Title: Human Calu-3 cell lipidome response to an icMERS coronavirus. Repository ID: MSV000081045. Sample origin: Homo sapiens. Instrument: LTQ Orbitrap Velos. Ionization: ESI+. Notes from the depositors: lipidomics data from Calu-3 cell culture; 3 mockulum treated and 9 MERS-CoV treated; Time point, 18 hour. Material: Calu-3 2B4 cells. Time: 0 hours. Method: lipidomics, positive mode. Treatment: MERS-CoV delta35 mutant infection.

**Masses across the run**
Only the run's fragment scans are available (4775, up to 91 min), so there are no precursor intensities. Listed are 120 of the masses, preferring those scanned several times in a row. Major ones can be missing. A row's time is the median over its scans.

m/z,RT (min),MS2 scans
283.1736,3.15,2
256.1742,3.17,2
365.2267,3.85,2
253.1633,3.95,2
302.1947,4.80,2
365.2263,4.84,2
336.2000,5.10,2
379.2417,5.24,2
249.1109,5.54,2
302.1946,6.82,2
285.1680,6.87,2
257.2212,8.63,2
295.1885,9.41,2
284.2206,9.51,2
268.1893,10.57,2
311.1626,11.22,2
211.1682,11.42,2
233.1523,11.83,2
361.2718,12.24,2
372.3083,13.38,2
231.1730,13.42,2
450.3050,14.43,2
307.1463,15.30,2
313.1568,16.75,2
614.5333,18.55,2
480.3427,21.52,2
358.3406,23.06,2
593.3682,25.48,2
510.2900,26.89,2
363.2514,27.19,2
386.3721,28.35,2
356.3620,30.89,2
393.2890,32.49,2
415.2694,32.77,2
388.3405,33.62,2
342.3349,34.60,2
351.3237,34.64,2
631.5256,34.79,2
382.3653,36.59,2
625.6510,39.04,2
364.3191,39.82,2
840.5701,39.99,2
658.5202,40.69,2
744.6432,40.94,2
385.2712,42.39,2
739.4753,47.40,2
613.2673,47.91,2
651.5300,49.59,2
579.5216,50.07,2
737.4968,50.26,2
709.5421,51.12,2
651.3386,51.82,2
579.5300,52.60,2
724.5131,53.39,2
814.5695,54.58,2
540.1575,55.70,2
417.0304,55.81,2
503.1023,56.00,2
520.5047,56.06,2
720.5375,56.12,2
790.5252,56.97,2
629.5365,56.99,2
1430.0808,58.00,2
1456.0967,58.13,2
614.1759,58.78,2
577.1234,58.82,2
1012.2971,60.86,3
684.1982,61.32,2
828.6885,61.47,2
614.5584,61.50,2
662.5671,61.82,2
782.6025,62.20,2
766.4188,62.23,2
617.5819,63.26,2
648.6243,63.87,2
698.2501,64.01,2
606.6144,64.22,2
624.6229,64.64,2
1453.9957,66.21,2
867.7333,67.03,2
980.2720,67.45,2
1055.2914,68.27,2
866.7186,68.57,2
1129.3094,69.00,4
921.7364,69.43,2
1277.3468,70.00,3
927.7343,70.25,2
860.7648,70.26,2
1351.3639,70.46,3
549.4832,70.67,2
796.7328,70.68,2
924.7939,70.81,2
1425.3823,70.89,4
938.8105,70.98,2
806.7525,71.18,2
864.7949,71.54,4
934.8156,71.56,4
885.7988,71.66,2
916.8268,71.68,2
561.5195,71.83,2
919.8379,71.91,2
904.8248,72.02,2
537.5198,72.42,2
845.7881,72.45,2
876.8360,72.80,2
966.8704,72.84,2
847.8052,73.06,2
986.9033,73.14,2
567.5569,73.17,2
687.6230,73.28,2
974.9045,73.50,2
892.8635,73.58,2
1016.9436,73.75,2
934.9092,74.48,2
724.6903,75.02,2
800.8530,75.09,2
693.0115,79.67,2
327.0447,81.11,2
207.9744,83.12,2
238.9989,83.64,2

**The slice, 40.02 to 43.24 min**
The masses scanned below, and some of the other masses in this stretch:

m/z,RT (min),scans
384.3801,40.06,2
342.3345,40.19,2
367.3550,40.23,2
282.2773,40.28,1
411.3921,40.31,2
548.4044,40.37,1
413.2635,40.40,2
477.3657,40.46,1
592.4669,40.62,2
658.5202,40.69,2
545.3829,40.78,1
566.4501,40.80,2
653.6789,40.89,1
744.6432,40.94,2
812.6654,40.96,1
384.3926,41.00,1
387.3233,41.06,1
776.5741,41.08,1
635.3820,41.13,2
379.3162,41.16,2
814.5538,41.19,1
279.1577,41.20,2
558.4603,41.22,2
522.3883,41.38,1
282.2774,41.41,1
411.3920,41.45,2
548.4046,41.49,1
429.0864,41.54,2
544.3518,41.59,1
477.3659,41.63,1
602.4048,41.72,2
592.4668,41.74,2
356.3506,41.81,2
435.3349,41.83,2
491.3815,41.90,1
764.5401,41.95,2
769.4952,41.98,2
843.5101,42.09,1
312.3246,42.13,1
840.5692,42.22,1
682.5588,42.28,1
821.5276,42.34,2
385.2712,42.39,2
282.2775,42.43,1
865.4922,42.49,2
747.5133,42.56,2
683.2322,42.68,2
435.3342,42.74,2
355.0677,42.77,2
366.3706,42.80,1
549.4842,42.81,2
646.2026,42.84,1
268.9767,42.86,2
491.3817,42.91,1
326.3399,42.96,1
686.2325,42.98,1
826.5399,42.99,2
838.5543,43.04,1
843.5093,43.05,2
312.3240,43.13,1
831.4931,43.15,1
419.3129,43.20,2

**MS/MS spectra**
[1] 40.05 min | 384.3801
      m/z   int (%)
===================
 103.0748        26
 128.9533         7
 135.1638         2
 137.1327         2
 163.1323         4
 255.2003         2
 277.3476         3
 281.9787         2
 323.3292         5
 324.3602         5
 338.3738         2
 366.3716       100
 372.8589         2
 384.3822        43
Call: Tentative composition C24H50NO2+. Estimated probability 0.82.
Peaks:
- m/z 103.0748 C5H11O2+
- m/z 323.3292 C22H43O+
- m/z 324.3602 C22H46N+
- m/z 366.3716 C24H48NO+
- m/z 384.3822 C24H50NO2+ (precursor)
Possible structures for C24H49NO2 [M+H]+ (probability):
- NAE 22:0, CCCCCCCCCCCCCCCCCCCCCC(=O)NCCO 10%
- none of these 90%

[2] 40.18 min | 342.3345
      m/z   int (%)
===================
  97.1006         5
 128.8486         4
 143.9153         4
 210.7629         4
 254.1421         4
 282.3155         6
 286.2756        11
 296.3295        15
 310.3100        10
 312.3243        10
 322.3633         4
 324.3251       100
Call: Ion C21H44NO2+, likely [M+H]+ of C21H43NO2; structure open. Estimated probability 0.91.
Peaks:
- m/z 97.1006 C7H13+
- m/z 282.3155 C19H40N+
- m/z 296.3295 C20H42N+
- m/z 310.3100 C20H40NO+
- m/z 312.3243 C20H42NO+
- m/z 324.3251 C21H42NO+

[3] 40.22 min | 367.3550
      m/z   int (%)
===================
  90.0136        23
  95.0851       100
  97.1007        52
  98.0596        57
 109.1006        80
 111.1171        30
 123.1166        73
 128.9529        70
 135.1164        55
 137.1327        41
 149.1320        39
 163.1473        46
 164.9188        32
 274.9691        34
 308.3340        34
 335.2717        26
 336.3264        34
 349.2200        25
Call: The ion is C24H47O2+. Estimated probability 0.97.
Peaks:
- m/z 95.0851 C7H11+
- m/z 97.1007 C7H13+
- m/z 109.1006 C8H13+
- m/z 111.1171 C8H15+
- m/z 123.1166 C9H15+
- m/z 135.1164 C10H15+
- m/z 137.1327 C10H17+
- m/z 149.1320 C11H17+
- m/z 163.1473 C12H19+

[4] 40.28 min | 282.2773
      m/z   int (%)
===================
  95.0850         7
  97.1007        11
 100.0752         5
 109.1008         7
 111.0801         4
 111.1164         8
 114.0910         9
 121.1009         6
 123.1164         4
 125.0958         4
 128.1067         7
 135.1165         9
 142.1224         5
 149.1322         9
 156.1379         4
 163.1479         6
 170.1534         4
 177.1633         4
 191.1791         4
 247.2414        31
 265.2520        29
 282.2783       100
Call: [M+H]+ of FA 18:1 amide, C18H35NO; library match, given at the level the spectrum supports. Double-bond position and branching are not determined. (fatty acid amide).
Peaks:
- m/z 95.0850 C7H11+
- m/z 97.1007 C7H13+
- m/z 100.0752 C5H10NO+
- m/z 109.1008 C8H13+
- m/z 111.0801 C7H11O+
- m/z 111.1164 C8H15+
- m/z 114.0910 C6H12NO+
- m/z 121.1009 C9H13+
- m/z 123.1164 C9H15+
- m/z 125.0958 C8H13O+
- m/z 128.1067 C7H14NO+
- m/z 135.1165 C10H15+
- m/z 142.1224 C8H16NO+
- m/z 149.1322 C11H17+
- m/z 156.1379 C9H18NO+
- m/z 170.1534 C10H20NO+
- m/z 247.2414 C18H31+
- m/z 265.2520 C18H33O+
- m/z 282.2783 C18H36NO+ (precursor)

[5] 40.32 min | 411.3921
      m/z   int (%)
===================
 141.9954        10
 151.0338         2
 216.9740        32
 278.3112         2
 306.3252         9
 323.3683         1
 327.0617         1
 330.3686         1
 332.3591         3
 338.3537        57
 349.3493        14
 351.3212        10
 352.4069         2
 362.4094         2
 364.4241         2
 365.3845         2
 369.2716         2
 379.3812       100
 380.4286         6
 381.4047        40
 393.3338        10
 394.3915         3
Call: Tentative composition C25H51N2O2+.

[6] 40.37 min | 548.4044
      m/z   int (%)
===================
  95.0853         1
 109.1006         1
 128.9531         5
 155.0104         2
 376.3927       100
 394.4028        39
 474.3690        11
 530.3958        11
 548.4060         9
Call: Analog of LPE O-18:2; mass difference +84.0939, +C6H12. Ion C29H59NO6P+, neutral C29H58NO6P. Suggests C6H12 more (longer chain). The link is tentative.
Peaks:
- m/z 95.0853 C7H11+
- m/z 109.1006 C8H13+
- m/z 155.0104 C3H8O5P+
- m/z 376.3927 C26H50N+
- m/z 394.4028 C26H52NO+
- m/z 474.3690 C26H53NO4P+
- m/z 548.4060 C29H59NO6P+ (precursor)

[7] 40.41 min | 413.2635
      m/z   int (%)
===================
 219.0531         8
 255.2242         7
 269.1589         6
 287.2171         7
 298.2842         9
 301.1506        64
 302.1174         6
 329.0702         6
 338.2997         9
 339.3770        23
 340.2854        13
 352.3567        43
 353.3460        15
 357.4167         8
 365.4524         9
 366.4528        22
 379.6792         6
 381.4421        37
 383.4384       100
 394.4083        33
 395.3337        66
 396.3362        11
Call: The ion is C24H38NaO4+. A better scan would help confirm this. Much of the strong signal is not assigned to this ion.

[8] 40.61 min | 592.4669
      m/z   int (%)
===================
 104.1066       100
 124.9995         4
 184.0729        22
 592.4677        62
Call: Lipid LPC O-24:1 (C32H66NO6P, [M+H]+); chains and positions are not fixed. Estimated probability 0.94.
Peaks:
- m/z 104.1066 C5H14NO+
- m/z 184.0729 C5H15NO4P+
- m/z 592.4677 C32H67NO6P+ (precursor)

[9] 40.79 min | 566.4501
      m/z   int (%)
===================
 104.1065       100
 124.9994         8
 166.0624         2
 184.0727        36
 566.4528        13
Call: The ion is C30H65NO6P+. Estimated probability 1.00. Class: Glycerophospholipids.
Peaks:
- m/z 104.1065 C5H14NO+
- m/z 124.9994 C2H6O4P+
- m/z 184.0727 C5H15NO4P+
- m/z 566.4528 C30H65NO6P+ (precursor)

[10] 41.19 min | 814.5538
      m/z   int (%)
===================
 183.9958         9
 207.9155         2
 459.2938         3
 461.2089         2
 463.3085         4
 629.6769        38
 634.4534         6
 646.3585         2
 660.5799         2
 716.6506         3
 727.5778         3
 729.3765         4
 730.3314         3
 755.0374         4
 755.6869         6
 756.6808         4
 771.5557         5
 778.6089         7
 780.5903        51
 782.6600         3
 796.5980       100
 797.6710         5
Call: Tentative composition C44H81NO10P+. Much of the strong signal is not assigned to this ion.

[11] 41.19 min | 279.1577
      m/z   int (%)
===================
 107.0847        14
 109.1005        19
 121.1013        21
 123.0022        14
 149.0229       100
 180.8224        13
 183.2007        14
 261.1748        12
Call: Ion C16H23O4+, likely [M+H]+ of C16H22O4; structure open. Estimated probability 0.97. Class: Benzene and substituted derivatives.
Peaks:
- m/z 107.0847 C8H11+
- m/z 109.1005 C8H13+
- m/z 121.1013 C9H13+
- m/z 149.0229 C8H5O3+
Possible structures for C16H22O4 [M+H]+ (probability):
- Dibutyl phthalate, CCCCOC(=O)c1ccccc1C(=O)OCCCC 30%
- none of these 70%

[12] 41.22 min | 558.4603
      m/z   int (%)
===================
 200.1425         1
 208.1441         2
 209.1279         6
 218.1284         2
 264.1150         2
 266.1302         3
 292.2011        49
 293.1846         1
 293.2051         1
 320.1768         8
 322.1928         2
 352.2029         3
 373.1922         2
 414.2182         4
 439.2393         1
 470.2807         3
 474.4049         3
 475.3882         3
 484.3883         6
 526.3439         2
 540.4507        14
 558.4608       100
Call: Ion C34H60N3O3+, likely [M+H]+ of C34H59N3O3; structure open. Estimated probability 0.91.
Peaks:
- m/z 209.1279 C11H17N2O2+
- m/z 292.2011 C16H26N3O2+
- m/z 474.4049 C29H52N3O2+
- m/z 475.3882 C29H51N2O3+
- m/z 484.3883 C30H50N3O2+
- m/z 540.4507 C34H58N3O2+
- m/z 558.4608 C34H60N3O3+ (precursor)

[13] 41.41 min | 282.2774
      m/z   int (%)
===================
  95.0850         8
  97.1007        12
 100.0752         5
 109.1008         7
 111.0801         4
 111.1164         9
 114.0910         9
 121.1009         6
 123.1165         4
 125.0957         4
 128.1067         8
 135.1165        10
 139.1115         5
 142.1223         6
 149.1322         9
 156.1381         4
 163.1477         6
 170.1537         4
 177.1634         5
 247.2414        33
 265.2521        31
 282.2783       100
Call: FA 18:1 amide, C18H35NO, [M+H]+ (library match). (fatty acid amide).
Peaks:
- m/z 95.0850 C7H11+
- m/z 97.1007 C7H13+
- m/z 100.0752 C5H10NO+
- m/z 109.1008 C8H13+
- m/z 111.0801 C7H11O+
- m/z 111.1164 C8H15+
- m/z 114.0910 C6H12NO+
- m/z 121.1009 C9H13+
- m/z 123.1165 C9H15+
- m/z 125.0957 C8H13O+
- m/z 128.1067 C7H14NO+
- m/z 135.1165 C10H15+
- m/z 139.1115 C9H15O+
- m/z 142.1223 C8H16NO+
- m/z 149.1322 C11H17+
- m/z 156.1381 C9H18NO+
- m/z 170.1537 C10H20NO+
- m/z 247.2414 C18H31+
- m/z 265.2521 C18H33O+
- m/z 282.2783 C18H36NO+ (precursor)

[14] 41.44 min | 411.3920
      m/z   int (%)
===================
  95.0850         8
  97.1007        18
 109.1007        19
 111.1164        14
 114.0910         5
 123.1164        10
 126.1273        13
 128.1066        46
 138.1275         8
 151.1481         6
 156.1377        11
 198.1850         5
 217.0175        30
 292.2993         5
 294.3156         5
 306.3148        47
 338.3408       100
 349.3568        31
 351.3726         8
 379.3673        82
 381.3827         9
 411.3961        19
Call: Tentative composition C25H51N2O2+. Estimated probability 0.69.
Peaks:
- m/z 95.0850 C7H11+
- m/z 97.1007 C7H13+
- m/z 109.1007 C8H13+
- m/z 111.1164 C8H15+
- m/z 114.0910 C6H12NO+
- m/z 123.1164 C9H15+
- m/z 126.1273 C8H16N+
- m/z 128.1066 C7H14NO+
- m/z 138.1275 C9H16N+
- m/z 151.1481 C11H19+
- m/z 156.1377 C9H18NO+
- m/z 198.1850 C12H24NO+
- m/z 292.2993 C20H38N+
- m/z 294.3156 C20H40N+
- m/z 306.3148 C21H40N+
- m/z 338.3408 C22H44NO+
- m/z 349.3568 C23H45N2+
- m/z 351.3726 C23H47N2+
- m/z 379.3673 C24H47N2O+
- m/z 381.3827 C24H49N2O+
- m/z 411.3961 C25H51N2O2+ (precursor)

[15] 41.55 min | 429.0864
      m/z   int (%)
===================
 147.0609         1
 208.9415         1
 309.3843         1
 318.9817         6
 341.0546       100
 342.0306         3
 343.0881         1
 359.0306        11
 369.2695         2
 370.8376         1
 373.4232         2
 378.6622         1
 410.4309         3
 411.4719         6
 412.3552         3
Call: Likely siloxane background ion. A better scan would help confirm this. Estimated probability 0.93.

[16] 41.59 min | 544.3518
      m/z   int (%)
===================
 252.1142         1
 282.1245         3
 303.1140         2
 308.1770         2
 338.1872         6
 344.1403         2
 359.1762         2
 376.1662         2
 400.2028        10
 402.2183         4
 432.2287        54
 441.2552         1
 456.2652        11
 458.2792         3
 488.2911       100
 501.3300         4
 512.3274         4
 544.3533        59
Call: Tentative composition C32H51NO4P+. This ion alone may not settle the call. Estimated probability 0.51.
Peaks:
- m/z 338.1872 C18H29NO3P+
- m/z 400.2028 C23H31NO3P+
- m/z 432.2287 C24H35NO4P+
- m/z 456.2652 C27H39NO3P+
- m/z 488.2911 C28H43NO4P+
- m/z 512.3274 C31H47NO3P+
- m/z 544.3533 C32H51NO4P+ (precursor)

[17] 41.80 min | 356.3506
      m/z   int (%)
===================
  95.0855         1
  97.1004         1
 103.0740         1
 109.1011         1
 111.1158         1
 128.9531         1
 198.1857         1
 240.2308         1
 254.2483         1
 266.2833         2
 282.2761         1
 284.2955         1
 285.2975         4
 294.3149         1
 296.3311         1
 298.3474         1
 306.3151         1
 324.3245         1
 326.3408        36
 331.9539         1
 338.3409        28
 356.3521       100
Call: Ion C22H46NO2+, likely [M+H]+ of C22H45NO2; structure open. Estimated probability 0.76.
Peaks:
- m/z 266.2833 C18H36N+
- m/z 326.3408 C21H44NO+
- m/z 338.3409 C22H44NO+
- m/z 356.3521 C22H46NO2+ (precursor)

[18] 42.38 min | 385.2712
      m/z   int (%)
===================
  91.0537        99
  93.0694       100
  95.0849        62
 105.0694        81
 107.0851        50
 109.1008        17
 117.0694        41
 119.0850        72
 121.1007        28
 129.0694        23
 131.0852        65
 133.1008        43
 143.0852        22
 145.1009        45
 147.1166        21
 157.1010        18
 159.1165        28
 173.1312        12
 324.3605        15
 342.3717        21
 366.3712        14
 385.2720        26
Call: The ion is C25H37O3+. Estimated probability 1.00.
Peaks:
- m/z 91.0537 C7H7+
- m/z 93.0694 C7H9+
- m/z 95.0849 C7H11+
- m/z 105.0694 C8H9+
- m/z 107.0851 C8H11+
- m/z 109.1008 C8H13+
- m/z 117.0694 C9H9+
- m/z 119.0850 C9H11+
- m/z 121.1007 C9H13+
- m/z 129.0694 C10H9+
- m/z 131.0852 C10H11+
- m/z 133.1008 C10H13+
- m/z 143.0852 C11H11+
- m/z 145.1009 C11H13+
- m/z 147.1166 C11H15+
- m/z 157.1010 C12H13+
- m/z 159.1165 C12H15+
- m/z 173.1312 C13H17+
- m/z 385.2720 C25H37O3+ (precursor)

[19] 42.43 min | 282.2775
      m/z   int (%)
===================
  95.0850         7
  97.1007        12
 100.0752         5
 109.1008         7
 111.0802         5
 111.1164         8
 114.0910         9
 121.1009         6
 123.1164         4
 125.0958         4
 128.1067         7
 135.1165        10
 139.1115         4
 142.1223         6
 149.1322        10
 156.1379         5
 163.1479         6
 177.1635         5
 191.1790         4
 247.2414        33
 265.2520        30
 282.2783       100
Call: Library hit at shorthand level: FA 18:1 amide | C18H35NO | [M+H]+. The chain is known only by its carbons and double bonds. (fatty acid amide).
Peaks:
- m/z 95.0850 C7H11+
- m/z 97.1007 C7H13+
- m/z 100.0752 C5H10NO+
- m/z 109.1008 C8H13+
- m/z 111.0802 C7H11O+
- m/z 111.1164 C8H15+
- m/z 114.0910 C6H12NO+
- m/z 121.1009 C9H13+
- m/z 123.1164 C9H15+
- m/z 125.0958 C8H13O+
- m/z 128.1067 C7H14NO+
- m/z 135.1165 C10H15+
- m/z 139.1115 C9H15O+
- m/z 142.1223 C8H16NO+
- m/z 149.1322 C11H17+
- m/z 156.1379 C9H18NO+
- m/z 247.2414 C18H31+
- m/z 265.2520 C18H33O+
- m/z 282.2783 C18H36NO+ (precursor)

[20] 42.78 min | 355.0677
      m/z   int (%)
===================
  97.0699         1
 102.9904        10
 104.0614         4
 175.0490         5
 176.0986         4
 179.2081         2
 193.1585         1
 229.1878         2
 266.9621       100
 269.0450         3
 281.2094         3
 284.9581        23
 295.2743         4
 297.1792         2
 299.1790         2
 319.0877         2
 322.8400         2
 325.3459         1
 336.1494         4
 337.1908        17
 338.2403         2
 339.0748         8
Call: Likely siloxane background ion. A better scan would help confirm this. Estimated probability 0.93.

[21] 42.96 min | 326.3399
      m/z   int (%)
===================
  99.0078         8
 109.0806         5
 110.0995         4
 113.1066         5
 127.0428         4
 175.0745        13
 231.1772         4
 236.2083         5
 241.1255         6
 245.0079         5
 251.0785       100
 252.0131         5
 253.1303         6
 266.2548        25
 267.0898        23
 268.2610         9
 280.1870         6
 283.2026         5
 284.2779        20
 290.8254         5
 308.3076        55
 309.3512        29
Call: Fragments with one fitting formula: 113.1066 C6H13N2+, 99.0078 C4H3O3+. Formula: undetermined. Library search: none.

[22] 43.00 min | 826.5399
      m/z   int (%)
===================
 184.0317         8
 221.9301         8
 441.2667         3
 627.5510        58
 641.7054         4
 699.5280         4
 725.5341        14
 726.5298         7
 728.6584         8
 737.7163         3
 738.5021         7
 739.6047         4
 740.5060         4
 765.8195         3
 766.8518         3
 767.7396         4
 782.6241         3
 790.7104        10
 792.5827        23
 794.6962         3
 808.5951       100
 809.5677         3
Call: Tentative composition C41H81NO13P+. This ion alone may not settle the call.

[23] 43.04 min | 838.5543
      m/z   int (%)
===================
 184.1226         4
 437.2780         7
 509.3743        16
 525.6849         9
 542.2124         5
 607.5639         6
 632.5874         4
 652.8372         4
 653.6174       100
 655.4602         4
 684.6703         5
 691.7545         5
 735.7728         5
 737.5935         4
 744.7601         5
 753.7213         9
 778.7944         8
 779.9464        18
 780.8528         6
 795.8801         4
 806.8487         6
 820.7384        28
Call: Tentative composition C46H81NO10P+.

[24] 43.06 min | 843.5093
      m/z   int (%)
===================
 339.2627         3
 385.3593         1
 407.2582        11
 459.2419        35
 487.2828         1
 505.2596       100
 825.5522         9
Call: Tentative composition C46H77NaO10P+. A better scan would help confirm this.

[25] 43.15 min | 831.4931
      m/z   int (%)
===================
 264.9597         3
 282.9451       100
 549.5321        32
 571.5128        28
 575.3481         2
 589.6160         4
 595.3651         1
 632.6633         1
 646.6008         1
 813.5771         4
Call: Ion C41H77NaO13P+, likely [M+Na]+ of C41H77O13P; structure open. Estimated probability 0.92. Class: Glycerophospholipids. A better scan would help confirm this.
Peaks:
- m/z 282.9451 C4H5NaO11P+

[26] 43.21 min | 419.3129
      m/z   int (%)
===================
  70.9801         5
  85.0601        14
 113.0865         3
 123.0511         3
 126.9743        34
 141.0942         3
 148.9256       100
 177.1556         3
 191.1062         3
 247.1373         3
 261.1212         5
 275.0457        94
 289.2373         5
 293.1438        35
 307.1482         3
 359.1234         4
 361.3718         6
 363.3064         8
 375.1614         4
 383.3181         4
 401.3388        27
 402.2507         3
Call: The ion is C26H43O4+. A better scan would help confirm this. Much of the strong signal is not assigned to this ion.

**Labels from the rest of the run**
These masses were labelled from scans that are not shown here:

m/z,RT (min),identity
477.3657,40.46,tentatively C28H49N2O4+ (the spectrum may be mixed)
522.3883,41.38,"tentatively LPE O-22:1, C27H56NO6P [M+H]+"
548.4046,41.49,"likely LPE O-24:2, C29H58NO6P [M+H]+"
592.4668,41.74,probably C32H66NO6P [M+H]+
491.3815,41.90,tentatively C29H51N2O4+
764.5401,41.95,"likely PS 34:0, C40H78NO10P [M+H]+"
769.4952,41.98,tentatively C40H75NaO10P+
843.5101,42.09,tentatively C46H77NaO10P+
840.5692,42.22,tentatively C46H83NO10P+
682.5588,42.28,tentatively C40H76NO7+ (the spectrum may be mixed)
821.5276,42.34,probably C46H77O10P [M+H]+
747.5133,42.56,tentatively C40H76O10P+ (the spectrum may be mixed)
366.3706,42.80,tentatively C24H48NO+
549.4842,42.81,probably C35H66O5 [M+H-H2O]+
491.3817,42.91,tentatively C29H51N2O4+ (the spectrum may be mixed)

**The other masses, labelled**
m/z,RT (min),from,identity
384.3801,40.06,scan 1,tentatively C24H50NO2+
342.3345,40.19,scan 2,probably C21H43NO2 [M+H]+
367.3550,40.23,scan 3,C24H47O2+
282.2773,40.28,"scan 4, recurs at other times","putatively FA 18:1 amide, C18H35NO [M+H]+, usually a lab contaminant (perhaps background, or a peak's tail)"
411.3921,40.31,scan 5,tentatively C25H51N2O2+
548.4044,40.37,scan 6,C29H59NO6P+
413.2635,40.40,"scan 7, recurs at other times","probably C24H38NaO4+ (the spectrum may be mixed) (perhaps background, or a peak's tail)"
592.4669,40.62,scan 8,"LPC O-24:1, C32H66NO6P [M+H]+"
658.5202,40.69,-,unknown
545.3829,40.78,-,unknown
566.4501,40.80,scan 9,C30H65NO6P+
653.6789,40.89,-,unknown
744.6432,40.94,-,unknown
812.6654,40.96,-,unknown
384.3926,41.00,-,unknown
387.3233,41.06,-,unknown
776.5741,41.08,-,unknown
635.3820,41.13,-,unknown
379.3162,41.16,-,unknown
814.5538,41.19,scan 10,tentatively C44H81NO10P+ (the spectrum may be mixed)
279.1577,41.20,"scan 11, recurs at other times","probably C16H22O4 [M+H]+ (perhaps background, or a peak's tail)"
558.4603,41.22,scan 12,probably C34H59N3O3 [M+H]+
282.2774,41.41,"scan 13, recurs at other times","putatively FA 18:1 amide, C18H35NO [M+H]+, usually a lab contaminant (perhaps background, or a peak's tail)"
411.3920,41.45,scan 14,tentatively C25H51N2O2+
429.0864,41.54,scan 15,probably a siloxane background ion
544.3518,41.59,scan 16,tentatively C32H51NO4P+
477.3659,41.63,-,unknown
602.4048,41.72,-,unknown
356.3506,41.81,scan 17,probably C22H45NO2 [M+H]+
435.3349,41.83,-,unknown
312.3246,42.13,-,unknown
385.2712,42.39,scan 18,C25H37O3+
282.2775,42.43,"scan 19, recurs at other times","putatively FA 18:1 amide, C18H35NO [M+H]+, usually a lab contaminant (perhaps background, or a peak's tail)"
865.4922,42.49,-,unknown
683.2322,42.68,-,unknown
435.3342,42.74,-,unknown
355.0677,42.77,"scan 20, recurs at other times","probably a siloxane background ion (perhaps background, or a peak's tail)"
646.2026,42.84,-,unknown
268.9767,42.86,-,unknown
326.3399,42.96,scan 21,unknown
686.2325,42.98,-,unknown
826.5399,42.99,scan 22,tentatively C41H81NO13P+
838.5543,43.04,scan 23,tentatively C46H81NO10P+
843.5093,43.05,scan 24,tentatively C46H77NaO10P+
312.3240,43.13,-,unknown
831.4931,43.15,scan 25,probably C41H77O13P [M+Na]+
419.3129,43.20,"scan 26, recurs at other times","probably C26H43O4+ (the spectrum may be mixed) (perhaps background, or a peak's tail)"